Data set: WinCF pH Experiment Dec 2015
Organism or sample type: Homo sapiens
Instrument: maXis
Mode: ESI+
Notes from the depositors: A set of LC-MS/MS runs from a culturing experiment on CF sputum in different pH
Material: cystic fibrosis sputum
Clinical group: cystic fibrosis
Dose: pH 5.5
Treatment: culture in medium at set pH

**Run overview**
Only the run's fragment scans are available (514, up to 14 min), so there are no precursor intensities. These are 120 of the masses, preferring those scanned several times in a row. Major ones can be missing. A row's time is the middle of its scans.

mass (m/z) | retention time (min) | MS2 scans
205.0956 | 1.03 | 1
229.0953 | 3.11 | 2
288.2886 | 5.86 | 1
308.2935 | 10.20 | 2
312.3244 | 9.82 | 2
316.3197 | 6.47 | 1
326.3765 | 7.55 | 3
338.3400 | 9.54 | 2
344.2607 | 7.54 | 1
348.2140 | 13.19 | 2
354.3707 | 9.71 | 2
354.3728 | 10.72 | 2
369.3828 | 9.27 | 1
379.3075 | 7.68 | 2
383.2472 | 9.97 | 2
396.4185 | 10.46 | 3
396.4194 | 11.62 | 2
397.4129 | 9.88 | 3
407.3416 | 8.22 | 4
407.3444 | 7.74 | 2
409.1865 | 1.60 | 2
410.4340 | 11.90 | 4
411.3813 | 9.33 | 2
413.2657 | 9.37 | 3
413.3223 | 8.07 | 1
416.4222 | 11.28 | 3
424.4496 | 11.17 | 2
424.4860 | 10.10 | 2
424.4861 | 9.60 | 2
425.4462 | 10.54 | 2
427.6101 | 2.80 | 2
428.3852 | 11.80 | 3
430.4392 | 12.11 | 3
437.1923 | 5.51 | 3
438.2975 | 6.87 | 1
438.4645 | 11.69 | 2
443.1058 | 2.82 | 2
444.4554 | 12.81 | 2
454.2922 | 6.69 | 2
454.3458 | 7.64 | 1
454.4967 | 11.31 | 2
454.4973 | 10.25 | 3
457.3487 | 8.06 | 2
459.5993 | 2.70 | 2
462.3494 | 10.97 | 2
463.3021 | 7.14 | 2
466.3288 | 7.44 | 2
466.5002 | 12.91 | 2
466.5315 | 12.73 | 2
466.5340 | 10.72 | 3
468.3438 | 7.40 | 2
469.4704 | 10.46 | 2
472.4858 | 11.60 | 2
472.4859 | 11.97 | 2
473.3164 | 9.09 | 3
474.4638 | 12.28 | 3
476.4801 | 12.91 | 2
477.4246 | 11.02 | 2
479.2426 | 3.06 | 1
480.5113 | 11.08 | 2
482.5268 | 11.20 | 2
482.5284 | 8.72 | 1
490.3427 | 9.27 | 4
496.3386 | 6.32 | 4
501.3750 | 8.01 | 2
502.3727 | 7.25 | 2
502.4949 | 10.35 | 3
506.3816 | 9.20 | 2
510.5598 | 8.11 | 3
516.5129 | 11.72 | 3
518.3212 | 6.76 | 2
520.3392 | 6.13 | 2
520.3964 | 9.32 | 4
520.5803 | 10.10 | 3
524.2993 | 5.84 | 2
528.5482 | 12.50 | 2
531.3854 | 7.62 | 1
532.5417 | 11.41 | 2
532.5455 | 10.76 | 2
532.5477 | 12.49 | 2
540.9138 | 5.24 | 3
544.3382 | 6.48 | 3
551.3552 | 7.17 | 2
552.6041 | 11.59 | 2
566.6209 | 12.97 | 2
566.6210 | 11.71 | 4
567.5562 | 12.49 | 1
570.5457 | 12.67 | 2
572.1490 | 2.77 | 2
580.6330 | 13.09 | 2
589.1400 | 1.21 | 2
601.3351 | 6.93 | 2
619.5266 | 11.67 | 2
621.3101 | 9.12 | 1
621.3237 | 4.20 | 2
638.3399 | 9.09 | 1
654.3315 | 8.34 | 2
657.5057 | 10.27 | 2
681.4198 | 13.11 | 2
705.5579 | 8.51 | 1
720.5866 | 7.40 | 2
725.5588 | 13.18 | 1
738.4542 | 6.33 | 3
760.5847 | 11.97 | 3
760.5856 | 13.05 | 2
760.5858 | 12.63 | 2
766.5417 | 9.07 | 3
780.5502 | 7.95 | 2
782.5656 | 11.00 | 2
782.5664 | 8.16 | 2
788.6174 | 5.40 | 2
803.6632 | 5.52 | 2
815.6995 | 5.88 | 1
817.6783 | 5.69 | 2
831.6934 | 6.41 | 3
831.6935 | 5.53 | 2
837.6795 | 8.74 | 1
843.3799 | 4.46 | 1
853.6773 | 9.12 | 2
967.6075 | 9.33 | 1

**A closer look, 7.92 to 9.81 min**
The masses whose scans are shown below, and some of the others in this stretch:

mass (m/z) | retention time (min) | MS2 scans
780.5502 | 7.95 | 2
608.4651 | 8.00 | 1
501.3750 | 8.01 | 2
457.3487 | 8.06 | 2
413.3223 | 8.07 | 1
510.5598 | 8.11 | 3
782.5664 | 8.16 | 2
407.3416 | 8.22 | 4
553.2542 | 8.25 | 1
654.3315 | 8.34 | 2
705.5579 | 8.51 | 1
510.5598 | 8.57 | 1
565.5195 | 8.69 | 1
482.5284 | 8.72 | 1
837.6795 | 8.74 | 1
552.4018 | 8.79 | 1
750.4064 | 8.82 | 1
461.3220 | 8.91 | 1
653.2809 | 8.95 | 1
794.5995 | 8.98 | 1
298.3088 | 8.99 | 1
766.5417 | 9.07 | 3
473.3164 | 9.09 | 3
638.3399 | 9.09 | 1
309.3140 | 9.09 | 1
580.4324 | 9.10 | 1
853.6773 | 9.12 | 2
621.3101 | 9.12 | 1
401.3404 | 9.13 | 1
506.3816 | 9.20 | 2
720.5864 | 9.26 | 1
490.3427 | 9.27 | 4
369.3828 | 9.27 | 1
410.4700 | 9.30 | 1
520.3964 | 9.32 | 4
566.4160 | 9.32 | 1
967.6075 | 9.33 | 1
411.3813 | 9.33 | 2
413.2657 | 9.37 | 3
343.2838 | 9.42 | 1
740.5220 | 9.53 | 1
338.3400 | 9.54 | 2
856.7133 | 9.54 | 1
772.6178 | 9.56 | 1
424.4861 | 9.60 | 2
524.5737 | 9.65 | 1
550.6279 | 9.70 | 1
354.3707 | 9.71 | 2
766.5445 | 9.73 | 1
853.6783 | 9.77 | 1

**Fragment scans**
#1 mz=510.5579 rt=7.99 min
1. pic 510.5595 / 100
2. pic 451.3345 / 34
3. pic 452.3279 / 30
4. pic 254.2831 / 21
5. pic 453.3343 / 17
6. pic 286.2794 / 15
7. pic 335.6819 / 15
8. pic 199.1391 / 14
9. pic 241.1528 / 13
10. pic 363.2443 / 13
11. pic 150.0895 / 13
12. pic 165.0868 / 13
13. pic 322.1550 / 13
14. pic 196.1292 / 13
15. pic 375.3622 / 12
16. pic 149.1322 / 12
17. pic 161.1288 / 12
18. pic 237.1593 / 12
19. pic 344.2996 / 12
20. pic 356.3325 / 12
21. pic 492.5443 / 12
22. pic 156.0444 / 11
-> Ion formula probably C34H72NO+. This scan alone may not settle the call. Much of the strong signal is not assigned to this ion.

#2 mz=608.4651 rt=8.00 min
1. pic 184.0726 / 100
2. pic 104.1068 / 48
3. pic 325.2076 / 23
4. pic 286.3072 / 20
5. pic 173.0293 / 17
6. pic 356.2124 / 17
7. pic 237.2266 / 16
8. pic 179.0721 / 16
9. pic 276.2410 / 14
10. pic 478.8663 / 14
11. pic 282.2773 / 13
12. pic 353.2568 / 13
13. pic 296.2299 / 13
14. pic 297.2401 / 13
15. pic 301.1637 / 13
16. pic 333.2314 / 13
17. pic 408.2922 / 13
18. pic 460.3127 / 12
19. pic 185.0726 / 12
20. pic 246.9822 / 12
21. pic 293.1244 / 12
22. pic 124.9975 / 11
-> Ion formula probably C32H67NO7P+. This scan alone may not settle the call.

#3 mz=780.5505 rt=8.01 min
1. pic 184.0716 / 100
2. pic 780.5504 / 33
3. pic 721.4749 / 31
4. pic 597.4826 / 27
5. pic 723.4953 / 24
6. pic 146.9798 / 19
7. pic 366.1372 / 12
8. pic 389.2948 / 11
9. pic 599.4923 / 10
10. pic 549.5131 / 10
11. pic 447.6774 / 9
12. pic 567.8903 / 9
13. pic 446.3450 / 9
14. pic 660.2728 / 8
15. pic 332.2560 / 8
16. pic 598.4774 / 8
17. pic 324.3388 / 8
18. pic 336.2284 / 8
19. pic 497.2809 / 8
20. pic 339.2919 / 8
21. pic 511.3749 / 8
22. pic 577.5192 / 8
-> Ion C44H79NO8P+, likely [M+H]+ of C44H78NO8P; structure open. (p = 0.92). Class: Glycerophospholipids.
Peak assignments: 184.0716 C5H15NO4P+ | 332.2560 C21H34NO2+ | 336.2284 C16H35NO4P+ | 577.5192 C37H69O4+ | 721.4749 C41H70O8P+ | 723.4953 C41H72O8P+ | 780.5504 precursor

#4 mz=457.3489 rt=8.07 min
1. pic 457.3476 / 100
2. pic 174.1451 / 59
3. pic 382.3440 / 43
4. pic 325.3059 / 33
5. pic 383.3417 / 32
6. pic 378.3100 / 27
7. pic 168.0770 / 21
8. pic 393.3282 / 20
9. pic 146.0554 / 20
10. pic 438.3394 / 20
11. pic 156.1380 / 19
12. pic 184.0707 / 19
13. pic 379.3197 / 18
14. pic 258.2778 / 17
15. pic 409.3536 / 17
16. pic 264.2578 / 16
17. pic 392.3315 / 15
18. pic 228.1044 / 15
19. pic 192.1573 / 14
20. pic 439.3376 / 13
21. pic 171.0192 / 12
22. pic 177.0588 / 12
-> Precursor loses H2O to 439.3376, C5H8O4 to 325.3059.

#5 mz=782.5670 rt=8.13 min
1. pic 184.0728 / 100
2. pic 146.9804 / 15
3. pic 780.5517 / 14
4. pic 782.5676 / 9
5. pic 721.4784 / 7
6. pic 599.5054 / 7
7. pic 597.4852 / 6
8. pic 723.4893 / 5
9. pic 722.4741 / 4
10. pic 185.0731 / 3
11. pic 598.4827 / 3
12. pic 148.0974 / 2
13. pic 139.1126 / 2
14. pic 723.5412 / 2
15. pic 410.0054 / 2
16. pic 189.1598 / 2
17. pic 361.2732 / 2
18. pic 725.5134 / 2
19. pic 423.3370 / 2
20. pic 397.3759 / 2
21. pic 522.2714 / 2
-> Ion formula probably C42H82NNaO8P+. (p = 0.86). Class: Glycerophospholipids.
Peak assignments: 146.9804 C2H5NaO4P+ | 599.5054 C39H67O4+ | 723.4893 C39H73NaO8P+ | 782.5676 precursor

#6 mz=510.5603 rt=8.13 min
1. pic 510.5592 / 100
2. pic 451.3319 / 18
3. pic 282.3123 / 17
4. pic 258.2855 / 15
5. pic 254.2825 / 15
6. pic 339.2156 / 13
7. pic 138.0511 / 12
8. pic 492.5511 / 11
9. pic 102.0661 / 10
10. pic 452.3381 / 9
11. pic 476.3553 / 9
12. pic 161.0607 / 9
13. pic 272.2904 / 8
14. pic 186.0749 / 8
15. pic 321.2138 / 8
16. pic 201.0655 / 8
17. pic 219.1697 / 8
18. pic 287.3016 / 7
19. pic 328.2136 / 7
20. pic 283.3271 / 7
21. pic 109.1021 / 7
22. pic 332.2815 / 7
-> Ion formula probably C34H72NO+. This scan alone may not settle the call.

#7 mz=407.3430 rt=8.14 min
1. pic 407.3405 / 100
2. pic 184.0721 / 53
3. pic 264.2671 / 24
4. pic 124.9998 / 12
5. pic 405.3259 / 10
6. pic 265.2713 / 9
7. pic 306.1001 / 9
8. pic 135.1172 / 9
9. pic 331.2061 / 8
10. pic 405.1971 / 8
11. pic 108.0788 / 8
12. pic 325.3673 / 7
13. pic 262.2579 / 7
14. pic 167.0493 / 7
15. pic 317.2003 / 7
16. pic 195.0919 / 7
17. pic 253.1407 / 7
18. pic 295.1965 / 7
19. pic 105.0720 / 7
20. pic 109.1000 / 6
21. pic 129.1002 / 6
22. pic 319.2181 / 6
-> Small ions: 135.1172 C10H15+.

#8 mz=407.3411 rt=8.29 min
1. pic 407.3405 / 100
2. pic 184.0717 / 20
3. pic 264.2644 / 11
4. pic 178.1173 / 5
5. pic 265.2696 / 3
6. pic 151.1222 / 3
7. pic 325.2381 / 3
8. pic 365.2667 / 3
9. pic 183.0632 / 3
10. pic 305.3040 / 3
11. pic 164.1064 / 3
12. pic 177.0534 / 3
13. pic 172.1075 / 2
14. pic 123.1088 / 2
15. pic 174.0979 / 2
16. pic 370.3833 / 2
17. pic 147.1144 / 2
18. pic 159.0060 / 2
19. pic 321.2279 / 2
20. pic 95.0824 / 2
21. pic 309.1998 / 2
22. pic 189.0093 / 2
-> Small ions: 151.1222 C9H15N2+.

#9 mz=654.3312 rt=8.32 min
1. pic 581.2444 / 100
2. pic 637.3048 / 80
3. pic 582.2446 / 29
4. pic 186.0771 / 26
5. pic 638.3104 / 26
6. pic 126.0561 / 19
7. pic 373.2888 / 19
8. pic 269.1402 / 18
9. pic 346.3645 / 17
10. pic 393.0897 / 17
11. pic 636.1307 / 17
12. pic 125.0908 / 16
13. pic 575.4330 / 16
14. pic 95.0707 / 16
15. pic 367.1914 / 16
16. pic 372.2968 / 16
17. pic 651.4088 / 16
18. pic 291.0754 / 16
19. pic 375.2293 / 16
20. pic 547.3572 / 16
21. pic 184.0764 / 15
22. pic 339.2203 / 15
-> Formula only (level 4): C38H50NO5P, [M+Na]+.
Peak assignments: 373.2888 C28H37+ | 393.0897 C22H18O5P+ | 581.2444 C34H39NaO5P+ | 582.2446 C34H40NaO5P+• | 637.3048 C38H47NaO5P+

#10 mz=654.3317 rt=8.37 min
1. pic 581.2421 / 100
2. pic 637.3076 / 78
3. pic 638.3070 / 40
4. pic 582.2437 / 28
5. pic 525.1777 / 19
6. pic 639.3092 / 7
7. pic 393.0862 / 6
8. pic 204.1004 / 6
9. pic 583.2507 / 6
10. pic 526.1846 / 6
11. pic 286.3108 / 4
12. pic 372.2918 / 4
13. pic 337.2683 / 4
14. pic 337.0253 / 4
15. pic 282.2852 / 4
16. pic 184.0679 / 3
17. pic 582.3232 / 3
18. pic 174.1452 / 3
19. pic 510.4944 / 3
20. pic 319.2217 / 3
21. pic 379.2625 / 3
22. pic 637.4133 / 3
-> Ion formula probably C33H54NO8P2+. The call may need more than this one scan. (p = 0.54).
Peak assignments: 204.1004 C12H14NO2+ | 286.3108 C18H40NO+ | 393.0862 C15H23O8P2+ | 525.1777 C25H35O8P2+ | 581.2421 C29H43O8P2+ | 638.3070 C33H52O8P2+•
Chance of each structure for C33H50O8P2 [M+NH4]+: CC(C)(C)c1ccc(OP2(=O)OCC3(CO2)COP(=O)(Oc2ccc(C(C)(C)C)cc2C(C)(C)C)OC3)c(C(C)(C)C)c1 (25%) | other (75%)

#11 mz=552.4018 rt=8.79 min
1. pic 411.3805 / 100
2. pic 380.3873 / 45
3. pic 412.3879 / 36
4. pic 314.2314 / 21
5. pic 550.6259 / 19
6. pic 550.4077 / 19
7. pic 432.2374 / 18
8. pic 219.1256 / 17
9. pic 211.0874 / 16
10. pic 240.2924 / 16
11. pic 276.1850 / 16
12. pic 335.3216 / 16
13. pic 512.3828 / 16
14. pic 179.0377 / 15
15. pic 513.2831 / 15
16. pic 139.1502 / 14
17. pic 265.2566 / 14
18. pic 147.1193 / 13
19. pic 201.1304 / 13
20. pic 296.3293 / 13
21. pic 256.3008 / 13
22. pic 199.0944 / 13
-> Level 3: LPE 23:0 | C28H58NO7P | [M+H]+.
Peak assignments: 199.0944 C10H15O4+ | 219.1256 C13H17NO2+• | 296.3293 C20H42N+ | 314.2314 C17H32NO4+ | 380.3873 C25H50NO+ | 411.3805 C26H51O3+

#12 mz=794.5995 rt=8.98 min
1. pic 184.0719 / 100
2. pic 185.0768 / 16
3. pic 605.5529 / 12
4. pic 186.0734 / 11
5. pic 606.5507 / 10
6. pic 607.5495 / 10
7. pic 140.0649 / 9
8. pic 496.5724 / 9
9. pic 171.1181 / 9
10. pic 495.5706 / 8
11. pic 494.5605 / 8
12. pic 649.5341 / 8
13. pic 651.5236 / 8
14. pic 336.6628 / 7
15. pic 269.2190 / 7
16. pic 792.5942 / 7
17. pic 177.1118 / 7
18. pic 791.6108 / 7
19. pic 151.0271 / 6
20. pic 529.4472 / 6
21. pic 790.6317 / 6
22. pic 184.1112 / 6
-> Ion C46H85NO7P+, likely [M+H]+ of C46H84NO7P; structure open. (p = 0.75). Class: Glycerophospholipids.
Peak assignments: 184.0719 C5H15NO4P+ | 184.1112 C13H14N+ | 494.5605 C34H72N+ | 605.5529 C42H71NO+•

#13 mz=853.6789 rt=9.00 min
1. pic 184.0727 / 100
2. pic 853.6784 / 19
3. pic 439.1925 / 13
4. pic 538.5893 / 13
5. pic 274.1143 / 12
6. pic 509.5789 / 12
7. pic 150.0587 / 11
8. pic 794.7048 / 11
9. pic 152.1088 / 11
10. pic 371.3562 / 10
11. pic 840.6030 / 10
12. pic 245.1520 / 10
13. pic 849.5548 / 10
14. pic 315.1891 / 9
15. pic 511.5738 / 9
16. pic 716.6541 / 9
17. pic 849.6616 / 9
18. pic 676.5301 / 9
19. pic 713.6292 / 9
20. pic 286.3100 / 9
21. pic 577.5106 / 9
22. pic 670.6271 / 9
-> Ion formula probably C49H94N2O7P+.
Peak assignments: 184.0727 C5H15NO4P+ | 245.1520 C16H21O2+ | 286.3100 C18H40NO+ | 538.5893 C36H76NO+ | 716.6541 C46H86NO4+ | 853.6784 precursor

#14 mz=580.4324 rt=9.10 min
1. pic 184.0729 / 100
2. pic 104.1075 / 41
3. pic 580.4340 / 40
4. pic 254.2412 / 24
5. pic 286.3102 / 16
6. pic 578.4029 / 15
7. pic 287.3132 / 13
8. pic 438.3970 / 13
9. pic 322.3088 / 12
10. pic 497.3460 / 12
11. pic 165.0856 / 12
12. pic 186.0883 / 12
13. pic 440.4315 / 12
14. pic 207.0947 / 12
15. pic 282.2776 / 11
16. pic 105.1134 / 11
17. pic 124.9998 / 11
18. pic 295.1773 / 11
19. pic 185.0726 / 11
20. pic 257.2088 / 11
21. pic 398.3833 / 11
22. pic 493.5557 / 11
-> [M+H]+ of LPC 22:0, C30H62NO7P (rule-based lipid annotation).
Peak assignments: 104.1075 C5H14NO+ | 124.9998 C2H6O4P+ | 184.0729 C5H15NO4P+ | 186.0883 C5H17NO4P+ | 257.2088 C15H29O3+ | 282.2776 C18H36NO+ | 286.3102 C18H40NO+ | 295.1773 C16H25NO4+• | 322.3088 C21H40NO+ | 580.4340 precursor

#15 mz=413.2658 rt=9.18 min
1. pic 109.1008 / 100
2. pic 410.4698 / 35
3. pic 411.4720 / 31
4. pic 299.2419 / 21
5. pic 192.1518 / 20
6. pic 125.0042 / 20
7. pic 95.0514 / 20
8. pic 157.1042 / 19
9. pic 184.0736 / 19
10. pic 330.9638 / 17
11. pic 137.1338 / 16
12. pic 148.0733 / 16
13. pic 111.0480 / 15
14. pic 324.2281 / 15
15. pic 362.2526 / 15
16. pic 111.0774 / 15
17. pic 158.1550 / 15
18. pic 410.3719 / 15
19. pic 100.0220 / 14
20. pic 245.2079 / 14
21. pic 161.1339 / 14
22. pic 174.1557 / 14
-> Ion formula probably C24H38NaO4+. This scan alone may not settle the call. Much of the strong signal is not assigned to this ion.

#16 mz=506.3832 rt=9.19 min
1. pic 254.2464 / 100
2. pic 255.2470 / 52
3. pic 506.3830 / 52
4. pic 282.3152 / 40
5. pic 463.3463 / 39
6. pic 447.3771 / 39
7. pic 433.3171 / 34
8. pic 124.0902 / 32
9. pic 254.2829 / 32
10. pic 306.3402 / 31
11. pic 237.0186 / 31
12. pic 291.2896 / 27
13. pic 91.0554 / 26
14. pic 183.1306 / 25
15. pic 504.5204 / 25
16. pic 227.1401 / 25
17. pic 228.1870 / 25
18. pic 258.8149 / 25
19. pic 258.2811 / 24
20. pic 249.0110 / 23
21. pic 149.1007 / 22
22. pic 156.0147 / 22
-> No confident match or formula.

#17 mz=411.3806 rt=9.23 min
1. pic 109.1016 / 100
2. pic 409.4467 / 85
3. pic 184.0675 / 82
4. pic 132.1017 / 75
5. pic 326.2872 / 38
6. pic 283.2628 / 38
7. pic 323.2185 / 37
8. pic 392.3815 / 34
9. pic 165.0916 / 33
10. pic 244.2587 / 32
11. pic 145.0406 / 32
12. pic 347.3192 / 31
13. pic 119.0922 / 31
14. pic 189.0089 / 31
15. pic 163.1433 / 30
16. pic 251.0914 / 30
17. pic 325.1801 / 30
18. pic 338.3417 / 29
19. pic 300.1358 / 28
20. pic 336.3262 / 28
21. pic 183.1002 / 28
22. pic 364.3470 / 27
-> Ion formula probably C26H51O3+. Much of the strong signal is not assigned to this ion.

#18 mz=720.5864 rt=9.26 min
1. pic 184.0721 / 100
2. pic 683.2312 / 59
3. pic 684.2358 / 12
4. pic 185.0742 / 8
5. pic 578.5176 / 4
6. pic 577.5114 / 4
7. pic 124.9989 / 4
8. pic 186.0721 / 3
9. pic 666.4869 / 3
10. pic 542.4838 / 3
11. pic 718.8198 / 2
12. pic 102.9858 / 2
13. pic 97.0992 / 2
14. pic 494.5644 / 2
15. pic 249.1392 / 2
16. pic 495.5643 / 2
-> Lipid: PC O-32:0 (C40H82NO7P, [M+H]+).
Peak assignments: 184.0721 C5H15NO4P+

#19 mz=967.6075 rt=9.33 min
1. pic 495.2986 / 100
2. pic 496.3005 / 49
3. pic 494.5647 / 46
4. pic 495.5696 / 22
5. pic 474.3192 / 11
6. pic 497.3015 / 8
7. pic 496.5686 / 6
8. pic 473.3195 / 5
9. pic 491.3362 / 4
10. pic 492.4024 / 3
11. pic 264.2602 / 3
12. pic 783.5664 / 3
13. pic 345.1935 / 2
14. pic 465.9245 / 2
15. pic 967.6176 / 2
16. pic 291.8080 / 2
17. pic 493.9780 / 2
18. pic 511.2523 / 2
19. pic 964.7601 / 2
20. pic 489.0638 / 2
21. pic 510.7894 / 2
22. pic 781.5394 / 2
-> Ion C58H90NaO6P2+, likely [2M+Na]+ of C29H45O3P; structure open. (p = 0.88) Class: Benzene and substituted derivatives. Another ion of the same compound would help confirm this.

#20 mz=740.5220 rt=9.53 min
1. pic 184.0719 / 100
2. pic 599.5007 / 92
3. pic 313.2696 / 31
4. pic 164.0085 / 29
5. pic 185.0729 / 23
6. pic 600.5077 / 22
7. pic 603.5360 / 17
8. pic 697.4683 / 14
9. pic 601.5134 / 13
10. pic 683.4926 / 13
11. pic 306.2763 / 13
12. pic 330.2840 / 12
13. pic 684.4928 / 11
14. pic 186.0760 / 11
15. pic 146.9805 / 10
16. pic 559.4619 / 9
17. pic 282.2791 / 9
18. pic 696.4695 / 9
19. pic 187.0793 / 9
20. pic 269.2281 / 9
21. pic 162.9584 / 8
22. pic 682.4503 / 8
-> Composition C41H75NO8P+; not identified further. (p = 0.91). Class: Glycerophospholipids.
Peak assignments: 184.0719 C5H15NO4P+ | 282.2791 C18H36NO+ | 306.2763 C20H36NO+ | 599.5007 C39H67O4+ | 600.5077 C35H71NO4P+ | 601.5134 C39H69O4+ | 603.5360 C39H71O4+ | 684.4928 C38H71NO7P+ | 697.4683 C38H68NO8P+•

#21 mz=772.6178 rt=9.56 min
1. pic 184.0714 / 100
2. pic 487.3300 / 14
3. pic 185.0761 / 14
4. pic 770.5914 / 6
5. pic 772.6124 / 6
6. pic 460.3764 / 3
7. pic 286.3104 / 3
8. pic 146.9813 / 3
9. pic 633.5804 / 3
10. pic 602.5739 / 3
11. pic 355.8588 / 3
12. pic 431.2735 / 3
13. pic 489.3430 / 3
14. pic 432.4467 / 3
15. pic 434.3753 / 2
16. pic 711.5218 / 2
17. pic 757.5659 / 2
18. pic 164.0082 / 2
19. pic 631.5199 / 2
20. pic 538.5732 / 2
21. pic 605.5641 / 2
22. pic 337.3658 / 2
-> Likely the lipid PC O-36:2 (C44H86NO7P, [M+H]+). (p = 0.75).
Peak assignments: 184.0714 C5H15NO4P+ | 772.6124 precursor

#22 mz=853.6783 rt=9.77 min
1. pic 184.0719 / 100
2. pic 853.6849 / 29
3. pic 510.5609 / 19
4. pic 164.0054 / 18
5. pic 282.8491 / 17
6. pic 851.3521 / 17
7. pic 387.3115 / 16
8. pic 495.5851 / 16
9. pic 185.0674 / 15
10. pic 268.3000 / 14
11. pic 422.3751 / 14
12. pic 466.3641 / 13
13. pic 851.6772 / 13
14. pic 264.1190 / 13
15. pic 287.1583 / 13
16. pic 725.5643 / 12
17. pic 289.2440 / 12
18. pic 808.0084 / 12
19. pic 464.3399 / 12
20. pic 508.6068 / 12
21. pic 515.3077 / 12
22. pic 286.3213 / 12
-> Ion formula probably C49H94N2O7P+. This scan alone may not settle the call. (p = 0.69).
Peak assignments: 184.0719 C5H15NO4P+ | 185.0674 C4H14N2O4P+ | 268.3000 C18H38N+ | 510.5609 C34H72NO+ | 515.3077 C27H48O7P+ | 725.5643 C46H78O4P+ | 853.6849 precursor

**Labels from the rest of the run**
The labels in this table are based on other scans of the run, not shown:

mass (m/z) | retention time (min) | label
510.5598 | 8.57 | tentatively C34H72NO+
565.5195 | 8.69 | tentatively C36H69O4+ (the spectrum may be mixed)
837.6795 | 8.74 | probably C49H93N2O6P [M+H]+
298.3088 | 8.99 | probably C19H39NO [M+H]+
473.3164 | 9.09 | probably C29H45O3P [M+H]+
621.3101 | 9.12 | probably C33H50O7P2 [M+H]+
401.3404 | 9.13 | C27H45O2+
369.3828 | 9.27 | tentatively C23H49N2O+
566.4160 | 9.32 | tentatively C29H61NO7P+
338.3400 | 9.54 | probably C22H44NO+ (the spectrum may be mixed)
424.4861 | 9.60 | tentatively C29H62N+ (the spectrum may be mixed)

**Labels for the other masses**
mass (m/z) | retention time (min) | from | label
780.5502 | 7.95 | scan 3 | probably C44H78NO8P [M+H]+
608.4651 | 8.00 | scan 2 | tentatively C32H67NO7P+
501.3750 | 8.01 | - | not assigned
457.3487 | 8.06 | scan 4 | not assigned
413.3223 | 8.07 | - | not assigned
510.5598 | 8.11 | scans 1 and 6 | tentatively C34H72NO+ (the spectrum may be mixed)
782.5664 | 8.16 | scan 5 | tentatively C42H82NNaO8P+
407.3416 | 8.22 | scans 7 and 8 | not assigned
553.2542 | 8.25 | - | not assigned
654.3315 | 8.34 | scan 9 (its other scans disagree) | probably C38H50NO5P [M+Na]+
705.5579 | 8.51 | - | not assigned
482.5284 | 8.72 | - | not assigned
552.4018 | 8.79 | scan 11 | LPE 23:0, C28H58NO7P [M+H]+
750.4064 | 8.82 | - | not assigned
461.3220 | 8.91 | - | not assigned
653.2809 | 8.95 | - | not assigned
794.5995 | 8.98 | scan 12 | probably C46H84NO7P [M+H]+
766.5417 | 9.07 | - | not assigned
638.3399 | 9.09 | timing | probably [M+NH4]+ of the molecule that gives 621.3101 (C33H50O7P2)
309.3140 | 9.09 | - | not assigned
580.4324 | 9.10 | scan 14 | LPC 22:0, C30H62NO7P [M+H]+
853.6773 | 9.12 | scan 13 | tentatively C49H94N2O7P+
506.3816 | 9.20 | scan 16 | not assigned
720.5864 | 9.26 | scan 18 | PC O-32:0, C40H82NO7P [M+H]+
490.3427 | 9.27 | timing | probably [M+NH4]+ of the molecule that gives 967.6075 (C29H45O3P)
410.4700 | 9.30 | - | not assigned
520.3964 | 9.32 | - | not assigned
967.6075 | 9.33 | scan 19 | probably C29H45O3P [2M+Na]+
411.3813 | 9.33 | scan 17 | tentatively C26H51O3+ (the spectrum may be mixed)
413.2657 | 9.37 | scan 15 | tentatively C24H38NaO4+ (the spectrum may be mixed)
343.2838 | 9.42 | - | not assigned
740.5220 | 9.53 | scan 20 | C41H75NO8P+
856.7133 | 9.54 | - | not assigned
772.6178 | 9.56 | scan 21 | likely PC O-36:2, C44H86NO7P [M+H]+
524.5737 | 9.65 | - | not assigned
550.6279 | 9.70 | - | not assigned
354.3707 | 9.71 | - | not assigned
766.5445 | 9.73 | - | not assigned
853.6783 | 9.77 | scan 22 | tentatively C49H94N2O7P+

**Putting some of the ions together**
- At 9.12 min, 2 masses probably come from one molecule, C33H50O7P2: 621.3101 [M+H]+ and 638.3399 [M+NH4]+.
- At 9.33 min, 2 masses probably come from one molecule, C29H45O3P: 967.6075 [2M+Na]+ and 490.3427 [M+NH4]+.